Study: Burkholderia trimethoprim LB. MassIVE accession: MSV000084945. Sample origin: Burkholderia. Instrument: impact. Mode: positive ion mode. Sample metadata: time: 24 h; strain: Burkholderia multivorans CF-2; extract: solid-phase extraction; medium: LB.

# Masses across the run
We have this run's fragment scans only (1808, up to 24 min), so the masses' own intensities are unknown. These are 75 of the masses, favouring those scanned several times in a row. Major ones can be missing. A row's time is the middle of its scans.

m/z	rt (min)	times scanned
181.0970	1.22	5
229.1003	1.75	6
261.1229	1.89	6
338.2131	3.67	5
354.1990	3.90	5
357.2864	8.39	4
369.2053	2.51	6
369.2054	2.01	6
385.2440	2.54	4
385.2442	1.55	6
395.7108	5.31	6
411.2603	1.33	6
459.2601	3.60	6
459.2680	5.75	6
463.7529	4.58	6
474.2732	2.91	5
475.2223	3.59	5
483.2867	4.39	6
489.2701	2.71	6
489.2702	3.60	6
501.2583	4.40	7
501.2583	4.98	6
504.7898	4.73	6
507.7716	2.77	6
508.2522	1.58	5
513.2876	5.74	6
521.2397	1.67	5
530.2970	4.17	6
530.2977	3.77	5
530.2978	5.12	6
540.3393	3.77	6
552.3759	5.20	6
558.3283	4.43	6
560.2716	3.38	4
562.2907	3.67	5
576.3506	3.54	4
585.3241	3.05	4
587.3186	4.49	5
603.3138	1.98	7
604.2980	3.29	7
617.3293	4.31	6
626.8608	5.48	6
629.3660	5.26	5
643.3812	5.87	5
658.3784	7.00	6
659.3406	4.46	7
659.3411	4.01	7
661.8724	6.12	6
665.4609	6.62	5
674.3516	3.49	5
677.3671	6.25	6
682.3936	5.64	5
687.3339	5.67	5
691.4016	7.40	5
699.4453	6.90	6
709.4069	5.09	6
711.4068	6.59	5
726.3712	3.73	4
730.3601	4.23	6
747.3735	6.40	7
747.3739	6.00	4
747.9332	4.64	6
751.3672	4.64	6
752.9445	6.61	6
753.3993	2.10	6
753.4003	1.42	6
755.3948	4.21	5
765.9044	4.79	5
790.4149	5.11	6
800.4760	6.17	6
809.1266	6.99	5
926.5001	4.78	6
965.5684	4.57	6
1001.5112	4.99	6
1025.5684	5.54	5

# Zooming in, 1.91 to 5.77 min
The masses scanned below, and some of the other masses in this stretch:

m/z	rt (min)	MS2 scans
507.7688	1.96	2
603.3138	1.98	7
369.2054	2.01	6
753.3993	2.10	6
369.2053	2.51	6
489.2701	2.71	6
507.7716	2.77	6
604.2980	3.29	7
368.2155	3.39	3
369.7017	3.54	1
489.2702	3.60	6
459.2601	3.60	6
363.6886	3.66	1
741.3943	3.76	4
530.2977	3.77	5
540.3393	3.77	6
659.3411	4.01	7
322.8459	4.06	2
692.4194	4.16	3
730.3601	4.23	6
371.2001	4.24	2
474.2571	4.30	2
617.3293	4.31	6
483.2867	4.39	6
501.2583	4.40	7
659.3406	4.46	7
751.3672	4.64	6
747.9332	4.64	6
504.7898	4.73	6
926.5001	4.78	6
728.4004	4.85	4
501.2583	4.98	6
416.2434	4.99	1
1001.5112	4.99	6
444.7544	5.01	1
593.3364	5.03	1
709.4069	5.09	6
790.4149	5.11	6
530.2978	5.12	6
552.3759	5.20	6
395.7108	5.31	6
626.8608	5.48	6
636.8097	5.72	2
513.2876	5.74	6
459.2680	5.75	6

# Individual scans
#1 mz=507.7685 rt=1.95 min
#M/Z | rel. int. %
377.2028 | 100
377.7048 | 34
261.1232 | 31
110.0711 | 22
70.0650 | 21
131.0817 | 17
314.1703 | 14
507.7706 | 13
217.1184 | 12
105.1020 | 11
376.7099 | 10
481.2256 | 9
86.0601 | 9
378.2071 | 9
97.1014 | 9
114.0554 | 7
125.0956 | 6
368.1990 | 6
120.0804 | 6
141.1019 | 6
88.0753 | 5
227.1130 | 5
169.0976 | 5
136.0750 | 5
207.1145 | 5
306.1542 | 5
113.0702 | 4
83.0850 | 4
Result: Small ions: 141.1019 C7H13N2O+, 131.0817 C5H11N2O2+, 114.0554 C5H8NO2+, 110.0711 C5H8N3+, 105.1020 C4H13N2O+, 97.1014 C7H13+, 88.0753 C4H10NO+, 86.0601 C4H8NO+, 70.0650 C4H8N+. Possible markers: 110.0711 (histidine immonium), 70.0650 (proline immonium).

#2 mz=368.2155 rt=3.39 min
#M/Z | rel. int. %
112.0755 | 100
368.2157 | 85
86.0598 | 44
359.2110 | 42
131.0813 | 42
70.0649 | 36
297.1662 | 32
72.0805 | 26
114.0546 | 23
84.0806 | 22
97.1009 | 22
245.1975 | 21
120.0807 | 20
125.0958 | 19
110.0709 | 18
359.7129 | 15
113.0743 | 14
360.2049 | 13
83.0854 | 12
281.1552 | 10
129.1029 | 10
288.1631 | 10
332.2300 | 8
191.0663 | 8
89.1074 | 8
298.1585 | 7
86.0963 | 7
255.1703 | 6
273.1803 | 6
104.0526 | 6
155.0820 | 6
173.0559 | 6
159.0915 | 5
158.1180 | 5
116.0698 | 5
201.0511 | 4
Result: Small ions: 159.0915 C10H11N2+, 158.1180 C8H16NO2+, 131.0813 C5H11N2O2+, 125.0958 C8H13O+, 116.0698 C5H10NO2+, 114.0546 C5H8NO2+, 112.0755 C6H10NO+, 110.0709 C5H8N3+, 97.1009 C7H13+, 89.1074 C4H13N2+, 86.0963 C5H12N+, 86.0598 C4H8NO+, 84.0806 C5H10N+, 83.0854 C6H11+, 72.0805 C4H10N+, 70.0649 C4H8N+. Possible markers: 110.0709 (histidine immonium), 84.0806 (lysine or pipecolate immonium), 70.0649 (proline immonium).

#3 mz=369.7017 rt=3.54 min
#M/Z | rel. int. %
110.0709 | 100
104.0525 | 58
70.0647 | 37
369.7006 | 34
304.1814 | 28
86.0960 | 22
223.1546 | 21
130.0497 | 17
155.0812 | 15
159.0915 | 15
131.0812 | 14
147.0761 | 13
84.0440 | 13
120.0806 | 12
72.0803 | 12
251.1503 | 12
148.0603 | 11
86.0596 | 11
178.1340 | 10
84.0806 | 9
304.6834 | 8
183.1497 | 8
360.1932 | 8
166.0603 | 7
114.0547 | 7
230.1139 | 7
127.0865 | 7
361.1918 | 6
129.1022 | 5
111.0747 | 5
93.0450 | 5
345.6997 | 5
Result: Small ions: 159.0915 C10H11N2+, 155.0812 C7H11N2O2+, 147.0761 C5H11N2O3+, 131.0812 C5H11N2O2+, 130.0497 C5H8NO3+, 129.1022 C6H13N2O+, 127.0865 C6H11N2O+, 114.0547 C5H8NO2+, 110.0709 C5H8N3+, 86.0960 C5H12N+, 86.0596 C4H8NO+, 84.0806 C5H10N+, 84.0440 C4H6NO+, 72.0803 C4H10N+, 70.0647 C4H8N+. Possible markers: 110.0709 (histidine immonium), 86.0960 (leucine or isoleucine immonium), 70.0647 (proline immonium).

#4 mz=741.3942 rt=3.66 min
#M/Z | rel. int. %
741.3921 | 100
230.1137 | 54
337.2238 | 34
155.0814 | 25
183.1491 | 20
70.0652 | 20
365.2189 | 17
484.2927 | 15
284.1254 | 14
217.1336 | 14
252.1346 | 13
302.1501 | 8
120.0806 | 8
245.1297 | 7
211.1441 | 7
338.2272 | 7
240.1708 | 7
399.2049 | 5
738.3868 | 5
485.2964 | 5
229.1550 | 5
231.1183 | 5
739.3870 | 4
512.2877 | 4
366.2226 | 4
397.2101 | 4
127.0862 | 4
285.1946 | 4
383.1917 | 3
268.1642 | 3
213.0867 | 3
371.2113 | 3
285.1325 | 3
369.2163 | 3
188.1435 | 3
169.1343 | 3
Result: C36H53N8O9+; most likely C36H52N8O9 as [M+H]+. No structure assigned.
Fragment ions: m/z 70.0652 C4H8N+; m/z 127.0862 C6H11N2O+; m/z 155.0814 C7H11N2O2+; m/z 188.1435 C13H18N+; m/z 213.0867 C9H13N2O4+; m/z 217.1336 C13H17N2O+; m/z 229.1550 C11H21N2O3+; m/z 240.1708 C12H22N3O2+; m/z 252.1346 C12H18N3O3+; m/z 268.1642 C13H22N3O3+; m/z 284.1254 C13H14N7O+; m/z 285.1325 C14H21O6+; m/z 302.1501 C16H20N3O3+; m/z 337.2238 C17H29N4O3+; m/z 369.2163 C22H29N2O3+
Structure candidates for C36H52N8O9 [M+H]+, most likely first: CCC(C)C(NC(=O)C1CCCN1C(=O)CNC(=O)C1CCCN1C(=O)C(N)Cc1ccccc1)C(=O)N1CCCC1C(=O)NC(CC(N)=O)C(=O)O: 0.47; none of these: 0.53

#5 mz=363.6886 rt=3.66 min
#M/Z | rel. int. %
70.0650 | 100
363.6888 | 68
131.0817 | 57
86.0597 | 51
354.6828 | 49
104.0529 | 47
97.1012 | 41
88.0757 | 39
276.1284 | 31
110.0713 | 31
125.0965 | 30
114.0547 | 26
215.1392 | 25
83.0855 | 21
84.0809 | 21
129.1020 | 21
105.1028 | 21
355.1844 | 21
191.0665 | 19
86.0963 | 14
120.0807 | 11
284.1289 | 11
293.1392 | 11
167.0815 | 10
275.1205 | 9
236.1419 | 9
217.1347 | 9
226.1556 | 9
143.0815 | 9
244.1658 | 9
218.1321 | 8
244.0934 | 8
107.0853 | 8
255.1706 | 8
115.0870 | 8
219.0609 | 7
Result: Small ions: 143.0815 C6H11N2O2+, 129.1020 C6H13N2O+, 125.0965 C8H13O+, 115.0870 C5H11N2O+, 114.0547 C5H8NO2+, 107.0853 C8H11+, 105.1028 C4H13N2O+, 97.1012 C7H13+, 88.0757 C4H10NO+, 86.0963 C5H12N+, 86.0597 C4H8NO+, 84.0809 C5H10N+, 83.0855 C6H11+, 70.0650 C4H8N+. Possible markers: 84.0809 (lysine or pipecolate immonium), 70.0650 (proline immonium).

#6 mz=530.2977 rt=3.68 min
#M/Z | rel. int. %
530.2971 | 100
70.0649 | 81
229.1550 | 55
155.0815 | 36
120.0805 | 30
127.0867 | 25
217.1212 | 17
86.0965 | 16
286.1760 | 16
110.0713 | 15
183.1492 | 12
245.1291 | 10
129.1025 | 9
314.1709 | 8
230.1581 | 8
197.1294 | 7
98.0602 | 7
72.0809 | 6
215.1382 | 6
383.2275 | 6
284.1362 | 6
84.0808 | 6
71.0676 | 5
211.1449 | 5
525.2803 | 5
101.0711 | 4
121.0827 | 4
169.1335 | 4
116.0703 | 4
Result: [M+H]+ of C27H39N5O6; a weak lead is CCC(C)C(NC(=O)C1CCCN1C(=O)CNC(=O)C1CCCN1C(=O)C(N)Cc1ccccc1)C(=O)O or something close to it.
Fragment ions: m/z 70.0649 C4H8N+; m/z 72.0809 C4H10N+; m/z 84.0808 C5H10N+; m/z 86.0965 C5H12N+; m/z 98.0602 C5H8NO+; m/z 101.0711 C4H9N2O+; m/z 110.0713 C5H8N3+; m/z 116.0703 C5H10NO2+; m/z 127.0867 C6H11N2O+; m/z 129.1025 C6H13N2O+; m/z 155.0815 C7H11N2O2+; m/z 169.1335 C9H17N2O+; m/z 215.1382 C10H19N2O3+; m/z 217.1212 C14H17O2+; m/z 229.1550 C11H21N2O3+; m/z 245.1291 C14H17N2O2+; m/z 286.1760 C13H24N3O4+; m/z 314.1709 C14H24N3O5+; m/z 383.2275 C18H31N4O5+; m/z 530.2971 C27H40N5O6+ (precursor)
Structure candidates for C27H39N5O6 [M+H]+, most likely first: CCC(C)C(NC(=O)C1CCCN1C(=O)CNC(=O)C1CCCN1C(=O)C(N)Cc1ccccc1)C(=O)O: 0.40; CC(C)CC(NC(=O)C1CCCN1C(=O)CNC(=O)C1CCCN1C(=O)C(N)Cc1ccccc1)C(=O)O (in silico): 0.04; none of these: 0.56

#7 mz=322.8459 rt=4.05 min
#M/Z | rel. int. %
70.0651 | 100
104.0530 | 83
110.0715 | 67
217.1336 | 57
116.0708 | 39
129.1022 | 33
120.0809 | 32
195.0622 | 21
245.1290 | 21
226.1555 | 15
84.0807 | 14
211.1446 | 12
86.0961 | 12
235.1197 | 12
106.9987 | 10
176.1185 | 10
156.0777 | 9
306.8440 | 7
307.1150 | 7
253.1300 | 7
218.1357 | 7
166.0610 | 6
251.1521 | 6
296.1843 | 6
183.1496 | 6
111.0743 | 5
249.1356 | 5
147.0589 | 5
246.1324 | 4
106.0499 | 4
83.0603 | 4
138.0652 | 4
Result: Small ions: 116.0708 C5H10NO2+, 86.0961 C5H12N+, 84.0807 C5H10N+, 70.0651 C4H8N+. Possible markers: 70.0651 (proline immonium).

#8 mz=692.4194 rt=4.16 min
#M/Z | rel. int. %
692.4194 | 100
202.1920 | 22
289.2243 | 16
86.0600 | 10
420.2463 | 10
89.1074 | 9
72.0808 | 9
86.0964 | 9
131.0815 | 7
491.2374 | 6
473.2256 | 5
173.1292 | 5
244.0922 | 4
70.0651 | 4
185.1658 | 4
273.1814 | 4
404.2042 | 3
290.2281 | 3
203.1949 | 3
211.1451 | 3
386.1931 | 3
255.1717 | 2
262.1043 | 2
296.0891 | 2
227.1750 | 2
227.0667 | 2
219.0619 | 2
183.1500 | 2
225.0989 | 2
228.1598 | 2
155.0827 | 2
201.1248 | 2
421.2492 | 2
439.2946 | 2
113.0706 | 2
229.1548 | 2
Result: Small ions: 131.0815 C5H11N2O2+, 113.0706 C5H9N2O+, 89.1074 C4H13N2+, 86.0964 C5H12N+, 86.0600 C4H8NO+, 72.0808 C4H10N+, 70.0651 C4H8N+. Possible markers: 86.0964 (leucine or isoleucine immonium), 70.0651 (proline immonium).

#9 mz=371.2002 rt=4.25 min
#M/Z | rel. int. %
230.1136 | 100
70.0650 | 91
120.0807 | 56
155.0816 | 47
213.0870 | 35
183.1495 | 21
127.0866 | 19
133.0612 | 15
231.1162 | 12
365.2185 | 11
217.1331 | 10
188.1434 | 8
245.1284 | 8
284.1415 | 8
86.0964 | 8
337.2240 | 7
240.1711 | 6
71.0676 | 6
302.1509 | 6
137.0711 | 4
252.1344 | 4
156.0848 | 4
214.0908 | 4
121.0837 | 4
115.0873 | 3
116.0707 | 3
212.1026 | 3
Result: Small ions: 155.0816 C7H11N2O2+, 127.0866 C6H11N2O+, 86.0964 C5H12N+, 70.0650 C4H8N+. Possible markers: 70.0650 (proline immonium).

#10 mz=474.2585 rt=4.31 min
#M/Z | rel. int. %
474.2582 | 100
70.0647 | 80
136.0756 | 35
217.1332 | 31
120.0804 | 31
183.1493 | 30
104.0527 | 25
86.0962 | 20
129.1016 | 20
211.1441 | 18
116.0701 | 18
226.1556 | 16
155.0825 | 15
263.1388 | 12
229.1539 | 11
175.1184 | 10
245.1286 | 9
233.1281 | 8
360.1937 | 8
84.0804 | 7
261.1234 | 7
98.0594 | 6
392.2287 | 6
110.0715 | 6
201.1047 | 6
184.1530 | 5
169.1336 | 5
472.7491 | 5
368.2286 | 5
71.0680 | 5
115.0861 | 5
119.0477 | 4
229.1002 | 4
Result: Ion formula probably C25H36N3O6+. Another ion of the same compound would help confirm this.
Fragment ions: m/z 70.0647 C4H8N+; m/z 84.0804 C5H10N+; m/z 86.0962 C5H12N+; m/z 98.0594 C5H8NO+; m/z 110.0715 C5H8N3+; m/z 115.0861 C5H11N2O+; m/z 116.0701 C5H10NO2+; m/z 129.1016 C6H13N2O+; m/z 136.0756 C8H10NO+; m/z 169.1336 C9H17N2O+; m/z 217.1332 C13H17N2O+; m/z 229.1002 C18H13+; m/z 229.1539 C11H21N2O3+; m/z 233.1281 C13H17N2O2+; m/z 245.1286 C14H17N2O2+; m/z 261.1234 C14H17N2O3+; m/z 263.1388 C14H19N2O3+; m/z 360.1937 C24H26NO2+; m/z 474.2582 C25H36N3O6+ (precursor)

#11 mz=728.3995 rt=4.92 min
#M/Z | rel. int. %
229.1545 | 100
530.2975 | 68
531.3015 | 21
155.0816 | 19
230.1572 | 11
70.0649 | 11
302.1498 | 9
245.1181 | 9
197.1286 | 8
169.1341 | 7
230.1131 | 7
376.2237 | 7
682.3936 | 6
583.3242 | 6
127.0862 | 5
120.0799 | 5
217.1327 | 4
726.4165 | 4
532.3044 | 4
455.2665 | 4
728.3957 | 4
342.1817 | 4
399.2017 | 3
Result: Ion formula probably C36H54N7O9+.
Fragment ions: m/z 70.0649 C4H8N+; m/z 127.0862 C6H11N2O+; m/z 155.0816 C7H11N2O2+; m/z 169.1341 C9H17N2O+; m/z 197.1286 C10H17N2O2+; m/z 217.1327 C13H17N2O+; m/z 229.1545 C11H21N2O3+; m/z 230.1131 C9H16N3O4+; m/z 302.1498 C16H20N3O3+; m/z 530.2975 C27H40N5O6+; m/z 682.3936 C35H52N7O7+; m/z 728.3957 C36H54N7O9+ (precursor)

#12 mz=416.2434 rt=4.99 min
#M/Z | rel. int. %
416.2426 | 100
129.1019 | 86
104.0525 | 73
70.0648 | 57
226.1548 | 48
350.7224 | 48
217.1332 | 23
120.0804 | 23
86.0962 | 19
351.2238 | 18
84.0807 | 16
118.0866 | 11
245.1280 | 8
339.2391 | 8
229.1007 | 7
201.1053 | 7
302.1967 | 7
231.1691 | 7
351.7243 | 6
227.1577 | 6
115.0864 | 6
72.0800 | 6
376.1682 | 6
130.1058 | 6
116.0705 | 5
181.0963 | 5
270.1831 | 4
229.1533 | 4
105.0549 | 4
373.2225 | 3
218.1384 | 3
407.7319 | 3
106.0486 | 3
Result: Small ions: 129.1019 C6H13N2O+, 118.0866 C5H12NO2+, 116.0705 C5H10NO2+, 115.0864 C5H11N2O+, 86.0962 C5H12N+, 84.0807 C5H10N+, 72.0800 C4H10N+, 70.0648 C4H8N+. Possible markers: 86.0962 (leucine or isoleucine immonium), 84.0807 (lysine or pipecolate immonium), 70.0648 (proline immonium).

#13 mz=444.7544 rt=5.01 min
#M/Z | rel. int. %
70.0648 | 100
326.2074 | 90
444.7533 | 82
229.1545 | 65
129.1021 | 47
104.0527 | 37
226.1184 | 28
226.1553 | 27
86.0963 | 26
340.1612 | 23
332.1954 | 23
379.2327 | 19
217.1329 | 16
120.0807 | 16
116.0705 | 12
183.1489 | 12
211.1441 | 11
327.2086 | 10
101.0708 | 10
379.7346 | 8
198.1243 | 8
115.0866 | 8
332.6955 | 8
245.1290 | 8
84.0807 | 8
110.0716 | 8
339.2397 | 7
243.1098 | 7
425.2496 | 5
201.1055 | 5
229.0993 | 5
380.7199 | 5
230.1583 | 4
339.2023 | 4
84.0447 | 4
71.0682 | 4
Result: Small ions: 129.1021 C6H13N2O+, 116.0705 C5H10NO2+, 115.0866 C5H11N2O+, 101.0708 C4H9N2O+, 86.0963 C5H12N+, 84.0807 C5H10N+, 70.0648 C4H8N+. Possible markers: 86.0963 (leucine or isoleucine immonium), 70.0648 (proline immonium).

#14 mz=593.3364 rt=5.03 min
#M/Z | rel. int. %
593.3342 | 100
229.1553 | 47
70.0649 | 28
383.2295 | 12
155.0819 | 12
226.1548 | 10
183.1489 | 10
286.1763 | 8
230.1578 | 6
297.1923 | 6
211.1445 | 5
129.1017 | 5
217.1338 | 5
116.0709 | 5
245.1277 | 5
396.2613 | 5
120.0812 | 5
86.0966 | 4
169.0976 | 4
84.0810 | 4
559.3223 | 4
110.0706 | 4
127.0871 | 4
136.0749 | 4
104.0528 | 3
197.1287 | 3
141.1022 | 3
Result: Small ions: 141.1022 C7H13N2O+, 127.0871 C6H11N2O+, 116.0709 C5H10NO2+, 110.0706 C5H8N3+, 86.0966 C5H12N+, 84.0810 C5H10N+, 70.0649 C4H8N+. Possible markers: 70.0649 (proline immonium). Formula candidates: C30H49N4O6S+ 0.09.

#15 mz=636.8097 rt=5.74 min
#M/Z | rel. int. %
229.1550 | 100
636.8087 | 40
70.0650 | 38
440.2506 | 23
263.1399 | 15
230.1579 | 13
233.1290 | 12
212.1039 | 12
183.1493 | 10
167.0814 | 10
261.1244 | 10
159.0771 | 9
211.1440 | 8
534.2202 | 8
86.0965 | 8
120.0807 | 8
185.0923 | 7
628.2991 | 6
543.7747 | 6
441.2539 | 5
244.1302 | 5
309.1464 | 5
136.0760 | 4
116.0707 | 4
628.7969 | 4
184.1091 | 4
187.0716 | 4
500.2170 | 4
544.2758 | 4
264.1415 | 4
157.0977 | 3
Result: Small ions: 167.0814 C8H11N2O2+, 86.0965 C5H12N+, 70.0650 C4H8N+. Possible markers: 70.0650 (proline immonium).

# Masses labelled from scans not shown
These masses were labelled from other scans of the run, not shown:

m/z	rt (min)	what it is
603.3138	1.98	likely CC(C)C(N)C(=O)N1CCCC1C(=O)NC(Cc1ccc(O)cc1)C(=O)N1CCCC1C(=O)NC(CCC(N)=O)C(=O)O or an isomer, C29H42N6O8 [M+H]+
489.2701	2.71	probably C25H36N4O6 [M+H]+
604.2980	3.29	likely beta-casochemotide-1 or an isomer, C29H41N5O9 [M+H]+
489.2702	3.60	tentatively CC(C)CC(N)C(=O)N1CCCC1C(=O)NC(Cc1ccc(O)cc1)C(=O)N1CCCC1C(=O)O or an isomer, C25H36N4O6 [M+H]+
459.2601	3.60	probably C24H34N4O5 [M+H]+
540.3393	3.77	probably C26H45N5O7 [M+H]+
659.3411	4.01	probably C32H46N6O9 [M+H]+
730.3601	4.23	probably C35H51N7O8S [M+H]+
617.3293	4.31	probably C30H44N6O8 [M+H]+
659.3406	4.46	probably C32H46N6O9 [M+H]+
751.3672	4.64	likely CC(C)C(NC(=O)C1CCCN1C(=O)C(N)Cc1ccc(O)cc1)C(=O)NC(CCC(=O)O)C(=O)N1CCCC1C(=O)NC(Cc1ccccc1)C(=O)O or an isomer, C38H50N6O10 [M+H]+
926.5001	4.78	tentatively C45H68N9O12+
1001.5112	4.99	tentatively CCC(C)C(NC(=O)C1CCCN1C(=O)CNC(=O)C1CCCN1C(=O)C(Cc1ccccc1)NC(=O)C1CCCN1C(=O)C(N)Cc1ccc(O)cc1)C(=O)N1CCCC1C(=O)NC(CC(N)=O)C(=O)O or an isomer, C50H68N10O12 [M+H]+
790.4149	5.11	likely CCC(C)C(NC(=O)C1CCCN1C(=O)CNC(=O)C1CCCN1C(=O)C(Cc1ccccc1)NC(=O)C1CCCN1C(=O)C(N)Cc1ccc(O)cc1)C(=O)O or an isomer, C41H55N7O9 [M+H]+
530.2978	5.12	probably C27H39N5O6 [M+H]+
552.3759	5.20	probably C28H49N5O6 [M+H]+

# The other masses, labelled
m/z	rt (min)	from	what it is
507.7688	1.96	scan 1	no label
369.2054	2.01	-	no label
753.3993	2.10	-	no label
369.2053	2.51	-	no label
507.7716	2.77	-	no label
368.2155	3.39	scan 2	no label
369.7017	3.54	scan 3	no label
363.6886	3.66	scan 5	no label
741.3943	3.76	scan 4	probably C36H52N8O9 [M+H]+
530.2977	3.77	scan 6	tentatively CCC(C)C(NC(=O)C1CCCN1C(=O)CNC(=O)C1CCCN1C(=O)C(N)Cc1ccccc1)C(=O)O or an isomer, C27H39N5O6 [M+H]+
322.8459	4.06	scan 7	no label
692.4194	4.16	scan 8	no label
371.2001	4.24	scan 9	no label
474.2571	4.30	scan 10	tentatively C25H36N3O6+
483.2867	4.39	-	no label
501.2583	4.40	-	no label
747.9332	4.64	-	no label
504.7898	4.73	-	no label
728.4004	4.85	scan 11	tentatively C36H54N7O9+
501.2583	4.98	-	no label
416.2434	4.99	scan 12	no label
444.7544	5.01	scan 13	no label
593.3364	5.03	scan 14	no label
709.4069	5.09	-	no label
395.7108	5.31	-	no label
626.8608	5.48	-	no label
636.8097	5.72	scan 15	no label
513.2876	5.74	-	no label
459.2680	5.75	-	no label